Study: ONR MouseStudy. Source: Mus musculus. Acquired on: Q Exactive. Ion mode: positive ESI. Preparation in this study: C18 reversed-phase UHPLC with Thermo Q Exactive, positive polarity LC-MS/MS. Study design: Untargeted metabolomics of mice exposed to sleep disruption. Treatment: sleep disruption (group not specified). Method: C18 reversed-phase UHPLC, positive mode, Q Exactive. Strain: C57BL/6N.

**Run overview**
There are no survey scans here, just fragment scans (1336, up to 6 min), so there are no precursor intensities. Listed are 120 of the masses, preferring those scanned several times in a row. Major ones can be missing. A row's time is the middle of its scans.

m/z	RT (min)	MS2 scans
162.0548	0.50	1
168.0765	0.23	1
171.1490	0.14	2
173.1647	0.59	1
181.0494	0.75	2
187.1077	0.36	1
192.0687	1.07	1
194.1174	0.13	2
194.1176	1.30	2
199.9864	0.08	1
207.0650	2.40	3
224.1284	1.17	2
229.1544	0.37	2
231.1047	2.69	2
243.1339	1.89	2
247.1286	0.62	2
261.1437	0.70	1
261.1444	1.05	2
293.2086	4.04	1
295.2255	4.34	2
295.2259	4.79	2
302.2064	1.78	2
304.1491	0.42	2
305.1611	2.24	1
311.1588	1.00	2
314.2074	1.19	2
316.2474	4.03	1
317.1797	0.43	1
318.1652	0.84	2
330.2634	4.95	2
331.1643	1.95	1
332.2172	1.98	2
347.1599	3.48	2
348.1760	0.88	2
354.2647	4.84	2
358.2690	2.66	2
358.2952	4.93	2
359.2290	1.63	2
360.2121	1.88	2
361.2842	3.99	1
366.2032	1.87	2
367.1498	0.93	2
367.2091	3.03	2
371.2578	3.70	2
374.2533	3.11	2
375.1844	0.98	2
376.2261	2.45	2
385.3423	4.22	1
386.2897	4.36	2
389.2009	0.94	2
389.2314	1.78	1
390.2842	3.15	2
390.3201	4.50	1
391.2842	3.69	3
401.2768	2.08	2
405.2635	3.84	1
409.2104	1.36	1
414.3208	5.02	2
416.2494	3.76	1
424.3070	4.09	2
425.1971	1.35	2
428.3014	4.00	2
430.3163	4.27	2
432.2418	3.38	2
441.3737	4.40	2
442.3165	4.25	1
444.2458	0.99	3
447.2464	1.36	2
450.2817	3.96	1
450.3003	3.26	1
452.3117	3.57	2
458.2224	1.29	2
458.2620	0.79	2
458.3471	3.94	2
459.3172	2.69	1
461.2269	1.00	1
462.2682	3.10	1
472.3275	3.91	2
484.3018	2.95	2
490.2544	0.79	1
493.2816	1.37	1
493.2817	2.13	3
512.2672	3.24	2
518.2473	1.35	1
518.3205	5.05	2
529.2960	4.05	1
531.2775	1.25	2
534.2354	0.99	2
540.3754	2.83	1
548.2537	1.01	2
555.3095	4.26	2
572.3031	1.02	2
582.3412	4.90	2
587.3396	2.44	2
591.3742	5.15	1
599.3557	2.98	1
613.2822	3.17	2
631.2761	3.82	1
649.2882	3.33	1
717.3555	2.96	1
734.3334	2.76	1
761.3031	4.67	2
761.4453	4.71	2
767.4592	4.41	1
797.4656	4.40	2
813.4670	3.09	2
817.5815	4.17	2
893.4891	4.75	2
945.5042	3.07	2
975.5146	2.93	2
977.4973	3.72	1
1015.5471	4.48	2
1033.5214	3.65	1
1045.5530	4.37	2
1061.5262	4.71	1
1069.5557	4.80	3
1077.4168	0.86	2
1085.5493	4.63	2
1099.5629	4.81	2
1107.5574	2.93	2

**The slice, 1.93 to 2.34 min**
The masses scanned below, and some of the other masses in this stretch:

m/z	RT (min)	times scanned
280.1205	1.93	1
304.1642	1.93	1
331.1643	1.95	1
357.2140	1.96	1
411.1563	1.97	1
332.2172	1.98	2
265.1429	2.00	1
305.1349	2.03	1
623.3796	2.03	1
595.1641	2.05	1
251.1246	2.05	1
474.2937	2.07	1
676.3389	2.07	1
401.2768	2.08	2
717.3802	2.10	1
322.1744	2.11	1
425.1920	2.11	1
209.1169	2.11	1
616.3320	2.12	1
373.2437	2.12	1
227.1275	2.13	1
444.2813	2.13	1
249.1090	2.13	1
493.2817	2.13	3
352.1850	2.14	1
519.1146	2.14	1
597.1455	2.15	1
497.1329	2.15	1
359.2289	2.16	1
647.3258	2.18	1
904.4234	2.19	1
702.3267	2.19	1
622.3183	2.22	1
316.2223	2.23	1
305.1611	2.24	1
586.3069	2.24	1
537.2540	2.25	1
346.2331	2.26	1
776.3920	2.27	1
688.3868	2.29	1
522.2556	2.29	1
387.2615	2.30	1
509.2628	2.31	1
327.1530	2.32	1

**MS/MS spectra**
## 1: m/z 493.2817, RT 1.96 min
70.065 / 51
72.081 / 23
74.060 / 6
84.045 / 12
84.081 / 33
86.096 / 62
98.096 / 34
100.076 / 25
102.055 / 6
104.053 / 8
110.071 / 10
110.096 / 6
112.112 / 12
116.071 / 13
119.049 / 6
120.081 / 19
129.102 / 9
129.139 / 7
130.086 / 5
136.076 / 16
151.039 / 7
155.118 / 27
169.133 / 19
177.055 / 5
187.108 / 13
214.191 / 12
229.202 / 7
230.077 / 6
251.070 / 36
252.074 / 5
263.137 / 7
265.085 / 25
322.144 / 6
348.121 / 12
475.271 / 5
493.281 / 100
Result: Ion formula probably C28H37N4O4+.
Peak formulas, by exact mass:
70.065 C4H8N+
72.081 C4H10N+
74.060 C3H8NO+
84.045 C4H6NO+
84.081 C5H10N+
86.096 C5H12N+
98.096 C6H12N+
100.076 C5H10NO+
102.055 C4H8NO2+
110.071 C5H8N3+
110.096 C7H12N+
112.112 C7H14N+
116.071 C5H10NO2+
119.049 C8H7O+
120.081 C8H10N+
129.102 C6H13N2O+
129.139 C7H17N2+
130.086 C6H12NO2+
136.076 C8H10NO+
151.039 C8H7O3+
155.118 C8H15N2O+
169.133 C9H17N2O+
177.055 C10H9O3+
187.108 C8H15N2O3+
214.191 C11H24N3O+
229.202 C11H25N4O+
251.070 C16H11O3+
265.085 C17H13O3+
322.144 C20H20NO3+
348.121 C19H16N4O3+•
475.271 C28H35N4O3+ (H2O lost)
493.281 C28H37N4O4+ precursor
Ranked candidates for C28H36N4O4 [M+H]+:
O=C1C2c3cc(ccc3OC2c2ccc(O)cc2)C2CC(O)=NCCCN1CCCCNCCCN2 0.21
not listed 0.79

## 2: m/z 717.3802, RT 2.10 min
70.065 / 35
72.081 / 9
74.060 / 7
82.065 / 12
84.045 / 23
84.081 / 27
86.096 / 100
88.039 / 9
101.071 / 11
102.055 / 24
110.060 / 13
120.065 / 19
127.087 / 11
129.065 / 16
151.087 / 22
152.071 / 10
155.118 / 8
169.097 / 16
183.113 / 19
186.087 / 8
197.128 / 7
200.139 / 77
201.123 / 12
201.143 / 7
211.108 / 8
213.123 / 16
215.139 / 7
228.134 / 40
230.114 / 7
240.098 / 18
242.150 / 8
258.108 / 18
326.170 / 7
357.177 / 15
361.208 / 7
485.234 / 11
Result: Small ions: 155.118 C8H15N2O+, 152.071 C8H10NO2+, 151.087 C8H11N2O+, 129.065 C5H9N2O2+, 127.087 C6H11N2O+, 120.065 C4H10NO3+, 102.055 C4H8NO2+, 101.071 C4H9N2O+, 88.039 C3H6NO2+, 86.096 C5H12N+, 84.081 C5H10N+, 84.045 C4H6NO+, 82.065 C5H8N+, 74.060 C3H8NO+, 72.081 C4H10N+, 70.065 C4H8N+. Formula: undetermined. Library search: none.

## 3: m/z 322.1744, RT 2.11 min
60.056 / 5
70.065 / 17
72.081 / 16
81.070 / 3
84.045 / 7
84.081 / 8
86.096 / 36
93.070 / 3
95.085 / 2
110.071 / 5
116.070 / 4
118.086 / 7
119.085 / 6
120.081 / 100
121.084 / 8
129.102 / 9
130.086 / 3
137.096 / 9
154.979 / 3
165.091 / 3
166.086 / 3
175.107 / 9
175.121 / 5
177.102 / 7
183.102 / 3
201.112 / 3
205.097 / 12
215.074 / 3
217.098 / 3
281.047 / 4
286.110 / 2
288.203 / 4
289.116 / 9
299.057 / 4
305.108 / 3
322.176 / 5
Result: Likely formula C16H23N3O4 ([M+H]+, ion C16H24N3O4+). A better scan would help confirm this.
Peak formulas, by exact mass:
70.065 C4H8N+
72.081 C4H10N+
84.045 C4H6NO+
84.081 C5H10N+
86.096 C5H12N+
110.071 C5H8N3+
118.086 C5H12NO2+
119.085 C9H11+
120.081 C8H10N+
129.102 C6H13N2O+
137.096 C9H13O+
177.102 C10H13N2O+
205.097 C11H13N2O2+
322.176 C16H24N3O4+ precursor

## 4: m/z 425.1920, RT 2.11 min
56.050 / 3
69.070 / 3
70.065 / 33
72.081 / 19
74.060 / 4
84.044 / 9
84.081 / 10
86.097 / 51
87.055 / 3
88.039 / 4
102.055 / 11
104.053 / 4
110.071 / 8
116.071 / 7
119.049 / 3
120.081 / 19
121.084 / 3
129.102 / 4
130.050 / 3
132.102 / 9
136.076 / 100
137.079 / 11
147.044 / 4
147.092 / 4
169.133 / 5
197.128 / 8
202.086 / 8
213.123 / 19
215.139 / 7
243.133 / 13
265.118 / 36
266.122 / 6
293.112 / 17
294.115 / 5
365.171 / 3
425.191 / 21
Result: Likely formula C20H28N2O8 ([M+H]+, ion C20H29N2O8+). A better scan would help confirm this.
Peak formulas, by exact mass:
70.065 C4H8N+
72.081 C4H10N+
84.044 C4H6NO+
84.081 C5H10N+
86.097 C5H12N+
102.055 C4H8NO2+
116.071 C5H10NO2+
120.081 C8H10N+
129.102 C6H13N2O+
132.102 C6H14NO2+
136.076 C8H10NO+
169.133 C9H17N2O+
197.128 C10H17N2O2+
202.086 C12H12NO2+
213.123 C10H17N2O3+
215.139 C10H19N2O3+
243.133 C11H19N2O4+
265.118 C13H17N2O4+
293.112 C14H17N2O5+
425.191 C20H29N2O8+ precursor
Ranked candidates for C20H28N2O8 [M+H]+:
O=C(CNC(Cc1ccccc1)C(=O)N1CCCC1C(=O)O)C(O)C(O)C(O)CO (in silico) 0.08
O=C(O)C1CCCN1C(=O)C(Cc1ccccc1)NCC1(O)OC(CO)C(O)C1O (in silico) 0.03
not listed 0.89

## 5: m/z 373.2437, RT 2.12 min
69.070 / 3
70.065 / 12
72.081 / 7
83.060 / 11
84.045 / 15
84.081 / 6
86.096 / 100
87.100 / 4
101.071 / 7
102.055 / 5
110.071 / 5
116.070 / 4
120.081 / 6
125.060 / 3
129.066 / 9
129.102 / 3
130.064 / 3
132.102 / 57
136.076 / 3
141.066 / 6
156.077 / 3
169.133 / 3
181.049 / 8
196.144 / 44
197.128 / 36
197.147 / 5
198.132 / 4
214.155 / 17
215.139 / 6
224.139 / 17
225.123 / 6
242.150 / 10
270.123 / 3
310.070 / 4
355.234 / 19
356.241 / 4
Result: Likely formula C17H32N4O5 ([M+H]+, ion C17H33N4O5+).
Peak formulas, by exact mass:
70.065 C4H8N+
72.081 C4H10N+
83.060 C4H7N2+
84.045 C4H6NO+
84.081 C5H10N+
86.096 C5H12N+
101.071 C4H9N2O+
102.055 C4H8NO2+
110.071 C5H8N3+
120.081 C8H10N+
129.066 C5H9N2O2+
132.102 C6H14NO2+
141.066 C6H9N2O2+
181.049 C9H9O4+
196.144 C10H18N3O+
197.128 C10H17N2O2+
214.155 C10H20N3O2+
215.139 C10H19N2O3+
224.139 C11H18N3O2+
225.123 C11H17N2O3+
242.150 C11H20N3O3+
355.234 C17H31N4O4+ (H2O lost)
Ranked candidates for C17H32N4O5 [M+H]+:
Gln-Ile-Leu, CCC(C)C(NC(=O)C(N)CCC(N)=O)C(=O)NC(CC(C)C)C(=O)O 0.08
Gln-Leu-Ile, CCC(C)C(NC(=O)C(CC(C)C)NC(=O)C(N)CCC(N)=O)C(=O)O 0.05
Gln-Leu-Leu, CC(C)CC(NC(=O)C(CC(C)C)NC(=O)C(N)CCC(N)=O)C(=O)O 0.05
not listed 0.82

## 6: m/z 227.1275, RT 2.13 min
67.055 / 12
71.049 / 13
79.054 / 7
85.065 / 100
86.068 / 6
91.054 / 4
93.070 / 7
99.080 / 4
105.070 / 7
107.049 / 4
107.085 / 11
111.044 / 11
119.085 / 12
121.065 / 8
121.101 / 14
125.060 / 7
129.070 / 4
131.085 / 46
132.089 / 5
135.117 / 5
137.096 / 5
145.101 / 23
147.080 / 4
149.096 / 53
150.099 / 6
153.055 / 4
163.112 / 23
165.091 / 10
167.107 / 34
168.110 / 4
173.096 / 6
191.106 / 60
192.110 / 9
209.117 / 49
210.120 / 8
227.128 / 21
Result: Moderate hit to 12-hydroxyjasmonic acid, O=C(O)CC1CCC(=O)C1CC=CCCO; C12H18O4 as [M+H]+. The formula is firmer than the structure.
Peak formulas, by exact mass:
67.055 C5H7+
71.049 C4H7O+
79.054 C6H7+
85.065 C5H9O+
93.070 C7H9+
105.070 C8H9+
111.044 C6H7O2+
119.085 C9H11+
125.060 C7H9O2+
131.085 C10H11+
137.096 C9H13O+ (C3H6O3 lost)
145.101 C11H13+
147.080 C10H11O+
149.096 C10H13O+ (C2H6O3 lost)
163.112 C11H15O+ (CH2O2 + H2O lost)
165.091 C10H13O2+ (C2H6O2 lost)
167.107 C10H15O2+ (C2H4O2 lost)
173.096 C12H13O+ (3 H2O lost)
191.106 C12H15O2+ (2 H2O lost)
209.117 C12H17O3+ (H2O lost)
227.128 C12H19O4+ precursor

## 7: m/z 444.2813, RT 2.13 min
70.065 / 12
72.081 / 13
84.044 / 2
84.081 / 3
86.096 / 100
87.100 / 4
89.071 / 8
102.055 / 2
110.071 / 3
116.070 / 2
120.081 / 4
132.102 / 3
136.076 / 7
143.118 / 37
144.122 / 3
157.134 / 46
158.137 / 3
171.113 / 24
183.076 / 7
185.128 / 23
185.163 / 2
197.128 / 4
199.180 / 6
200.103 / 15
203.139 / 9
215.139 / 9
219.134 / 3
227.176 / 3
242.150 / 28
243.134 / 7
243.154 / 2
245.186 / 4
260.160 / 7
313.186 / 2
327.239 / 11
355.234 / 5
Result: Ion formula probably C20H38N5O6+.
Peak formulas, by exact mass:
70.065 C4H8N+
72.081 C4H10N+
86.096 C5H12N+
89.071 C3H9N2O+
120.081 C8H10N+
136.076 C8H10NO+
143.118 C7H15N2O+
157.134 C8H17N2O+
171.113 C8H15N2O2+
183.076 C8H11N2O3+
185.128 C9H17N2O2+
199.180 C11H23N2O+
200.103 C8H14N3O3+
203.139 C9H19N2O3+
215.139 C10H19N2O3+
242.150 C11H20N3O3+
243.134 C11H19N2O4+
245.186 C12H25N2O3+
260.160 C11H22N3O4+
327.239 C16H31N4O3+
355.234 C17H31N4O4+ (C3H7NO2 lost)

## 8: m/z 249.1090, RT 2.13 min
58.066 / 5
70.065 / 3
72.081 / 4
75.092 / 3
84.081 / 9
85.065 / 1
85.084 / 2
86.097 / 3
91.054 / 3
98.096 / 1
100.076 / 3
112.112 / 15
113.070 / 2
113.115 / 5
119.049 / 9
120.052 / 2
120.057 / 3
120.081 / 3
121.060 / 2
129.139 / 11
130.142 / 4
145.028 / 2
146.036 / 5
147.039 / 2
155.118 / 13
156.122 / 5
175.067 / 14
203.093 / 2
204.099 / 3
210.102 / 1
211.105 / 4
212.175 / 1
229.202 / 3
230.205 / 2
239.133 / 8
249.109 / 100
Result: Comes out with scan 6, and the two masses fit one molecule, C12H18O4, as [M+H]+ there and [M+Na]+ here. From this scan alone: Small ions: 129.139 C7H17N2+, 120.081 C8H10N+, 113.070 C5H9N2O+, 91.054 C7H7+, 86.097 C5H12N+, 85.065 C5H9O+, 84.081 C5H10N+, 75.092 C3H11N2+, 72.081 C4H10N+, 70.065 C4H8N+, 58.066 C3H8N+. Formula: undetermined. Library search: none.

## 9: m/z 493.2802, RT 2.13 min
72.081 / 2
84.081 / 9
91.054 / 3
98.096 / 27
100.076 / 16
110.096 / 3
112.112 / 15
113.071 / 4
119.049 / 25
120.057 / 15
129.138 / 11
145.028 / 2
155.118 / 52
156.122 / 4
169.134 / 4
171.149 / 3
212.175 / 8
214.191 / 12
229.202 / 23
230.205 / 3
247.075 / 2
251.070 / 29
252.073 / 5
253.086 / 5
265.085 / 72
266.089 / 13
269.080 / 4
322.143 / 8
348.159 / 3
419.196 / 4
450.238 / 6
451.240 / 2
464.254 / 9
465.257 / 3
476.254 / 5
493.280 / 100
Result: Tentatively O=C1C2c3cc(ccc3OC2c2ccc(O)cc2)C2CC(O)=NCCCN1CCCCNCCCN2 or a related isomer (C28H36N4O4, [M+H]+). Class: 2-arylbenzofuran flavonoids.
Peak formulas, by exact mass:
84.081 C5H10N+
98.096 C6H12N+
100.076 C5H10NO+
110.096 C7H12N+
112.112 C7H14N+
113.071 C5H9N2O+
119.049 C8H7O+
120.057 C8H8O+•
129.138 C7H17N2+
155.118 C8H15N2O+
169.134 C9H17N2O+
212.175 C11H22N3O+
214.191 C11H24N3O+
229.202 C11H25N4O+
251.070 C16H11O3+
253.086 C16H13O3+
265.085 C17H13O3+
269.080 C16H13O4+
322.143 C20H20NO3+
419.196 C25H27N2O4+ (C3H10N2 lost)
450.238 C26H32N3O4+ (C2H5N lost)
464.254 C27H34N3O4+ (CH3N lost)
476.254 C28H34N3O4+ (NH3 lost)
493.280 C28H37N4O4+ precursor
Ranked candidates for C28H36N4O4 [M+H]+:
O=C1C2c3cc(ccc3OC2c2ccc(O)cc2)C2CC(O)=NCCCN1CCCCNCCCN2 0.35
O=C1CC2NCCCNCCCCN(CCCN1)C(=O)C=Cc1ccc(O)c(c1)Oc1ccc2cc1 0.12
O=C1CC2NCCCNCCCCN(CCCN1)C(=O)C1c3c(cccc32)OC1c1ccc(O)cc1 0.11
O=C1CC2NCCCCNCCCN(CCCN1)C(=O)C1c3cc2ccc3OC1c1ccc(O)cc1 0.06
not listed 0.36

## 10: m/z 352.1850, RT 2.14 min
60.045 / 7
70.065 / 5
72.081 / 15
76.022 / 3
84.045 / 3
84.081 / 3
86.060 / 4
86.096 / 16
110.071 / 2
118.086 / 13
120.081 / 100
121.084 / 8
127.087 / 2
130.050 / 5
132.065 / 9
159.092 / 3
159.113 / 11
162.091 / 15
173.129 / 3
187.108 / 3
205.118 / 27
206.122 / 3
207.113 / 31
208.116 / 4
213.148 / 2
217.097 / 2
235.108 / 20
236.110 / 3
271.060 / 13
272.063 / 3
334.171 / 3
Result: [M+H]+ of C17H25N3O5; probably Phe-Ser-Val, CC(C)C(NC(=O)C(CO)NC(=O)C(N)Cc1ccccc1)C(=O)O or a near isomer.
Peak formulas, by exact mass:
60.045 C2H6NO+
70.065 C4H8N+
72.081 C4H10N+
86.096 C5H12N+
118.086 C5H12NO2+
120.081 C8H10N+
130.050 C5H8NO3+
132.065 C5H10NO3+
159.113 C7H15N2O2+
162.091 C10H12NO+
205.118 C8H17N2O4+
207.113 C11H15N2O2+
235.108 C12H15N2O3+

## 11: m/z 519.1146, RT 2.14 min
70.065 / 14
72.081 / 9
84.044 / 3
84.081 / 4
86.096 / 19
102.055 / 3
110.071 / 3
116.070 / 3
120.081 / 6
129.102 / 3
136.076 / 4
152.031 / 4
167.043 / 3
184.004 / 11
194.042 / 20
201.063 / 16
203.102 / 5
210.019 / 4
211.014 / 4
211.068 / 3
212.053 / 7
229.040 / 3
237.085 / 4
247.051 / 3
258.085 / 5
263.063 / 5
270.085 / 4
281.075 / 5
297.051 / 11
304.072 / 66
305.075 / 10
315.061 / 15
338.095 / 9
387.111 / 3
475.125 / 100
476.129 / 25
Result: Likely formula C20H24N4O9S ([M+Na]+, ion C20H24N4NaO9S+). Another ion of the same compound would help confirm this.
Peak formulas, by exact mass:
70.065 C4H8N+
72.081 C4H10N+
84.081 C5H10N+
86.096 C5H12N+
120.081 C8H10N+
194.042 C7H9NNaO4+
201.063 C9H10N2NaO2+
203.102 C8H15N2O4+
258.085 C11H13N3NaO3+
270.085 C12H13N3NaO3+
475.125 C19H24N4NaO7S+ (CO2 lost)

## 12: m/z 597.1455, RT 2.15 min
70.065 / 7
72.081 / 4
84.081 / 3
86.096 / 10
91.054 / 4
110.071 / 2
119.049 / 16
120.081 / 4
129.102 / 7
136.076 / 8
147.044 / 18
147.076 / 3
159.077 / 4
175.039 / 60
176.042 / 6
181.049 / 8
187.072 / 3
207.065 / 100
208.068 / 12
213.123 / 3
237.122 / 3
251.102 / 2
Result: Ion formula probably C26H29O16+. A better scan would help confirm this.
Peak formulas, by exact mass:
91.054 C7H7+
119.049 C8H7O+
147.044 C9H7O2+
175.039 C10H7O3+
181.049 C9H9O4+
207.065 C11H11O4+

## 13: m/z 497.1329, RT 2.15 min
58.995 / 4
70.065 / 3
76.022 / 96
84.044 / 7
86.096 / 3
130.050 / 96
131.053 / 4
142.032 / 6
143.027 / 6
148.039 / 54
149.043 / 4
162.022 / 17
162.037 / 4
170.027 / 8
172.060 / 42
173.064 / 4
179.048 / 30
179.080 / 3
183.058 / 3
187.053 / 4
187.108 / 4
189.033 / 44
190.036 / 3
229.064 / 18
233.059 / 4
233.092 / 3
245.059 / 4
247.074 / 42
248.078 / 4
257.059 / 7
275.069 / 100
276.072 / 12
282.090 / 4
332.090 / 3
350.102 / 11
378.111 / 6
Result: Elutes with scan 11, and the two masses fit one molecule, C20H24N4O9S, as [M+Na]+ there and [M+H]+ here. That would make the ion C20H25N4O9S+.
Peak formulas, by exact mass:
76.022 C2H6NS+
84.044 C4H6NO+
130.050 C5H8NO3+
142.032 C6H8NOS+
143.027 C5H7N2OS+
148.039 C8H6NO2+
162.022 C5H8NO3S+
170.027 C7H8NO2S+
172.060 C7H10NO4+
187.108 C8H15N2O3+
282.090 C12H16N3O3S+
350.102 C12H20N3O7S+
378.111 C17H20N3O5S+

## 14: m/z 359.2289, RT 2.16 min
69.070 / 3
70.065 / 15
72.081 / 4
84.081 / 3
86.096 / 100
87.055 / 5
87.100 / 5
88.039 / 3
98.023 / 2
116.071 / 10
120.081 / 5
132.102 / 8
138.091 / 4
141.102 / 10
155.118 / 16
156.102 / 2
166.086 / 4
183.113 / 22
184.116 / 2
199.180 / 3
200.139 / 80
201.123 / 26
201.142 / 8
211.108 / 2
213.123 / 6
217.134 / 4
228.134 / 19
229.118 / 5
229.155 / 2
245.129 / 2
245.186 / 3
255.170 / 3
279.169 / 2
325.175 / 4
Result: Tentatively Asn-Leu-Ile, CCC(C)C(NC(=O)C(CC(C)C)NC(=O)C(N)CC(N)=O)C(=O)O or a related isomer (C16H30N4O5, [M+H]+).
Peak formulas, by exact mass:
70.065 C4H8N+
72.081 C4H10N+
86.096 C5H12N+
87.055 C3H7N2O+
116.071 C5H10NO2+
120.081 C8H10N+
132.102 C6H14NO2+
141.102 C7H13N2O+
155.118 C8H15N2O+
183.113 C9H15N2O2+
200.139 C9H18N3O2+
201.123 C9H17N2O3+
213.123 C10H17N2O3+
217.134 C13H17N2O+
228.134 C10H18N3O3+
229.118 C10H17N2O4+

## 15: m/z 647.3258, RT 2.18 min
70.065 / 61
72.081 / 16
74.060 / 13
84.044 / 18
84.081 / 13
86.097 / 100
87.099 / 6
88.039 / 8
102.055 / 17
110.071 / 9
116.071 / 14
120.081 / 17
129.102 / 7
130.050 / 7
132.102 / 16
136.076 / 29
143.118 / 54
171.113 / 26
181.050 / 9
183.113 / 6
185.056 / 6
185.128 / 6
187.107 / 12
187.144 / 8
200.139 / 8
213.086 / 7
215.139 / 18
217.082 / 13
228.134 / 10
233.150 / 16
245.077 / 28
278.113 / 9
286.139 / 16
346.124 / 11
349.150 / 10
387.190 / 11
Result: Likely formula C27H46N6O12 ([M+H]+, ion C27H47N6O12+).
Peak formulas, by exact mass:
70.065 C4H8N+
72.081 C4H10N+
74.060 C3H8NO+
84.044 C4H6NO+
84.081 C5H10N+
86.097 C5H12N+
88.039 C3H6NO2+
102.055 C4H8NO2+
110.071 C5H8N3+
116.071 C5H10NO2+
120.081 C8H10N+
129.102 C6H13N2O+
130.050 C5H8NO3+
132.102 C6H14NO2+
136.076 C8H10NO+
143.118 C7H15N2O+
171.113 C8H15N2O2+
181.050 C9H9O4+
183.113 C9H15N2O2+
185.056 C7H9N2O4+
185.128 C9H17N2O2+
187.107 C8H15N2O3+
187.144 C9H19N2O2+
200.139 C9H18N3O2+
213.086 C9H13N2O4+
215.139 C10H19N2O3+
228.134 C10H18N3O3+
278.113 C13H16N3O4+
286.139 C12H20N3O5+
346.124 C13H20N3O8+
387.190 C18H29NO8+•

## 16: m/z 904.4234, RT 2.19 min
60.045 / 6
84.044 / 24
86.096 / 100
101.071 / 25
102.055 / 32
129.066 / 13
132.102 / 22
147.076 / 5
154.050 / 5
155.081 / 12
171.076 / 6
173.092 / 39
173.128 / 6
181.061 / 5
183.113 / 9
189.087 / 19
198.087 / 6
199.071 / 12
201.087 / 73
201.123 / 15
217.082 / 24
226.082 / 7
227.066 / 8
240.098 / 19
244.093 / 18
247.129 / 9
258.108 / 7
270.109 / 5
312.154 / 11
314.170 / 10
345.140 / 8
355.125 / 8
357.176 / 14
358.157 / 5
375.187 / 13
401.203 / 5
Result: Small ions: 173.092 C7H13N2O3+, 171.076 C7H11N2O3+, 155.081 C7H11N2O2+, 132.102 C6H14NO2+, 129.066 C5H9N2O2+, 102.055 C4H8NO2+, 101.071 C4H9N2O+, 86.096 C5H12N+, 84.044 C4H6NO+, 60.045 C2H6NO+. Formula: undetermined. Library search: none.

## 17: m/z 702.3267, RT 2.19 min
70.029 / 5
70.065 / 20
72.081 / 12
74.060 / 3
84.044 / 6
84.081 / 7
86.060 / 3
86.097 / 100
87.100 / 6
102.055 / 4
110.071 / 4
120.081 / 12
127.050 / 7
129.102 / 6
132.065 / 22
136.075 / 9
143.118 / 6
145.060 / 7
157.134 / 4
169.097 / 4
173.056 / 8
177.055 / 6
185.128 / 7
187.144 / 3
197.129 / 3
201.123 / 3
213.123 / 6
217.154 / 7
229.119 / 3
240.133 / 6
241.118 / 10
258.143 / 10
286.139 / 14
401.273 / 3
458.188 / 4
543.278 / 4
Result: Likely formula C29H47N7O13 ([M+H]+, ion C29H48N7O13+). A better scan would help confirm this.
Peak formulas, by exact mass:
70.029 C3H4NO+
70.065 C4H8N+
72.081 C4H10N+
84.044 C4H6NO+
84.081 C5H10N+
86.097 C5H12N+
110.071 C5H8N3+
120.081 C8H10N+
127.050 C5H7N2O2+
129.102 C6H13N2O+
132.065 C5H10NO3+
136.075 C8H10NO+
143.118 C7H15N2O+
145.060 C5H9N2O3+
157.134 C8H17N2O+
173.056 C6H9N2O4+
177.055 C10H9O3+
185.128 C9H17N2O2+
213.123 C10H17N2O3+
217.154 C10H21N2O3+
240.133 C11H18N3O3+
241.118 C11H17N2O4+
286.139 C12H20N3O5+

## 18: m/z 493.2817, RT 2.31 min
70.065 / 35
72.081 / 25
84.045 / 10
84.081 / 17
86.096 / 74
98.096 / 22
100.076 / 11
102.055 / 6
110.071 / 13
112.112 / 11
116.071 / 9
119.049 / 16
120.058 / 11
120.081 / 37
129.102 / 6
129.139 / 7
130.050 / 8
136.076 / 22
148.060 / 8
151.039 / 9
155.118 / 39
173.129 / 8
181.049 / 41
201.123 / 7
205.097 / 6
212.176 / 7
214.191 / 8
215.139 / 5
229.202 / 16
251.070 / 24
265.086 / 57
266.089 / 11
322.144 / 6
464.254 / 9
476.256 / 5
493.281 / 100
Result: Ion formula probably C28H37N4O4+.
Peak formulas, by exact mass:
70.065 C4H8N+
72.081 C4H10N+
84.045 C4H6NO+
84.081 C5H10N+
86.096 C5H12N+
98.096 C6H12N+
100.076 C5H10NO+
102.055 C4H8NO2+
110.071 C5H8N3+
112.112 C7H14N+
116.071 C5H10NO2+
119.049 C8H7O+
120.058 C8H8O+•
120.081 C8H10N+
129.102 C6H13N2O+
129.139 C7H17N2+
130.050 C5H8NO3+
136.076 C8H10NO+
148.060 C5H10NO4+
151.039 C8H7O3+
155.118 C8H15N2O+
173.129 C8H17N2O2+
181.049 C9H9O4+
201.123 C9H17N2O3+
205.097 C11H13N2O2+
212.176 C11H22N3O+
214.191 C11H24N3O+
215.139 C10H19N2O3+
229.202 C11H25N4O+
251.070 C16H11O3+
265.086 C17H13O3+
322.144 C20H20NO3+
464.254 C27H34N3O4+ (CH3N lost)
476.256 C28H34N3O4+ (NH3 lost)
493.281 C28H37N4O4+ precursor
Ranked candidates for C28H36N4O4 [M+H]+:
O=C1C2c3cc(ccc3OC2c2ccc(O)cc2)C2CC(O)=NCCCN1CCCCNCCCN2 0.21
not listed 0.79

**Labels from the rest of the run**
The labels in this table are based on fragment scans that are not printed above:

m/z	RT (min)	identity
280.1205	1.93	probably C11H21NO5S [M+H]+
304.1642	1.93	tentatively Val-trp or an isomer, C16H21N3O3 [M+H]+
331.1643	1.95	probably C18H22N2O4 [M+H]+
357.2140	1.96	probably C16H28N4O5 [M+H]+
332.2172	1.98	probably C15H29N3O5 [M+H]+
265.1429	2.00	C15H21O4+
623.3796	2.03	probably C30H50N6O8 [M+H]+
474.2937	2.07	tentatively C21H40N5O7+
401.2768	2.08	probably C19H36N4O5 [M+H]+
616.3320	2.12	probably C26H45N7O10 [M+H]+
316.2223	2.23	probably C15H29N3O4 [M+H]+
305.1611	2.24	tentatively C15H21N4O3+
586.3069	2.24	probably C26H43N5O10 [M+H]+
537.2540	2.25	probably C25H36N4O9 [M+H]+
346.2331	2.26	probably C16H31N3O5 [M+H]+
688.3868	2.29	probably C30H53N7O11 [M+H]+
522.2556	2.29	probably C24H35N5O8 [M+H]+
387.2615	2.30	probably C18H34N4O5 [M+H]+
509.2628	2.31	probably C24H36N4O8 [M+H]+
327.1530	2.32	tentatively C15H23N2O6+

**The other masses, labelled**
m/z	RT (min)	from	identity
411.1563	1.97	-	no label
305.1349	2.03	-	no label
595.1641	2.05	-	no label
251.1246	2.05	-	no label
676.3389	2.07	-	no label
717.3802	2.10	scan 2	no label
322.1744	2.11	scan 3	probably C16H23N3O4 [M+H]+
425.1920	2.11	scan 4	probably C20H28N2O8 [M+H]+
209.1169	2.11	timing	probably [M+H-H2O]+ of the molecule that gives 227.1275 (tentatively 12-hydroxyjasmonic acid or an isomer)
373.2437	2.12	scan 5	probably C17H32N4O5 [M+H]+
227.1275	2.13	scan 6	tentatively 12-hydroxyjasmonic acid or an isomer, C12H18O4 [M+H]+
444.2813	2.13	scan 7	tentatively C20H38N5O6+
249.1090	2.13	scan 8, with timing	probably [M+Na]+ of the molecule that gives 227.1275 (tentatively 12-hydroxyjasmonic acid or an isomer)
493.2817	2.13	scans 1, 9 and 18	tentatively O=C1C2c3cc(ccc3OC2c2ccc(O)cc2)C2CC(O)=NCCCN1CCCCNCCCN2 or an isomer, C28H36N4O4 [M+H]+
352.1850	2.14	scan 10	likely Phe-Ser-Val or an isomer, C17H25N3O5 [M+H]+
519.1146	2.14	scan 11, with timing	probably [M+Na]+ of the molecule that gives 497.1329 (C20H24N4O9S)
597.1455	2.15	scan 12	tentatively C26H29O16+
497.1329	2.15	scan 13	probably C20H24N4O9S [M+H]+
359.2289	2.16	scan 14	tentatively Asn-Leu-Ile or an isomer, C16H30N4O5 [M+H]+
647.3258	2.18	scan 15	probably C27H46N6O12 [M+H]+
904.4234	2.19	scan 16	no label
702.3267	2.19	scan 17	probably C29H47N7O13 [M+H]+
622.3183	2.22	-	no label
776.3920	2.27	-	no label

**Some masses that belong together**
- At 2.13 min, 3 masses probably come from one molecule, tentatively 12-hydroxyjasmonic acid or an isomer (C12H18O4): 227.1275 [M+H]+, 249.1090 [M+Na]+ and 209.1169 [M+H-H2O]+.
- At 2.15 min, 2 masses probably come from one molecule, C20H24N4O9S: 497.1329 [M+H]+ and 519.1146 [M+Na]+.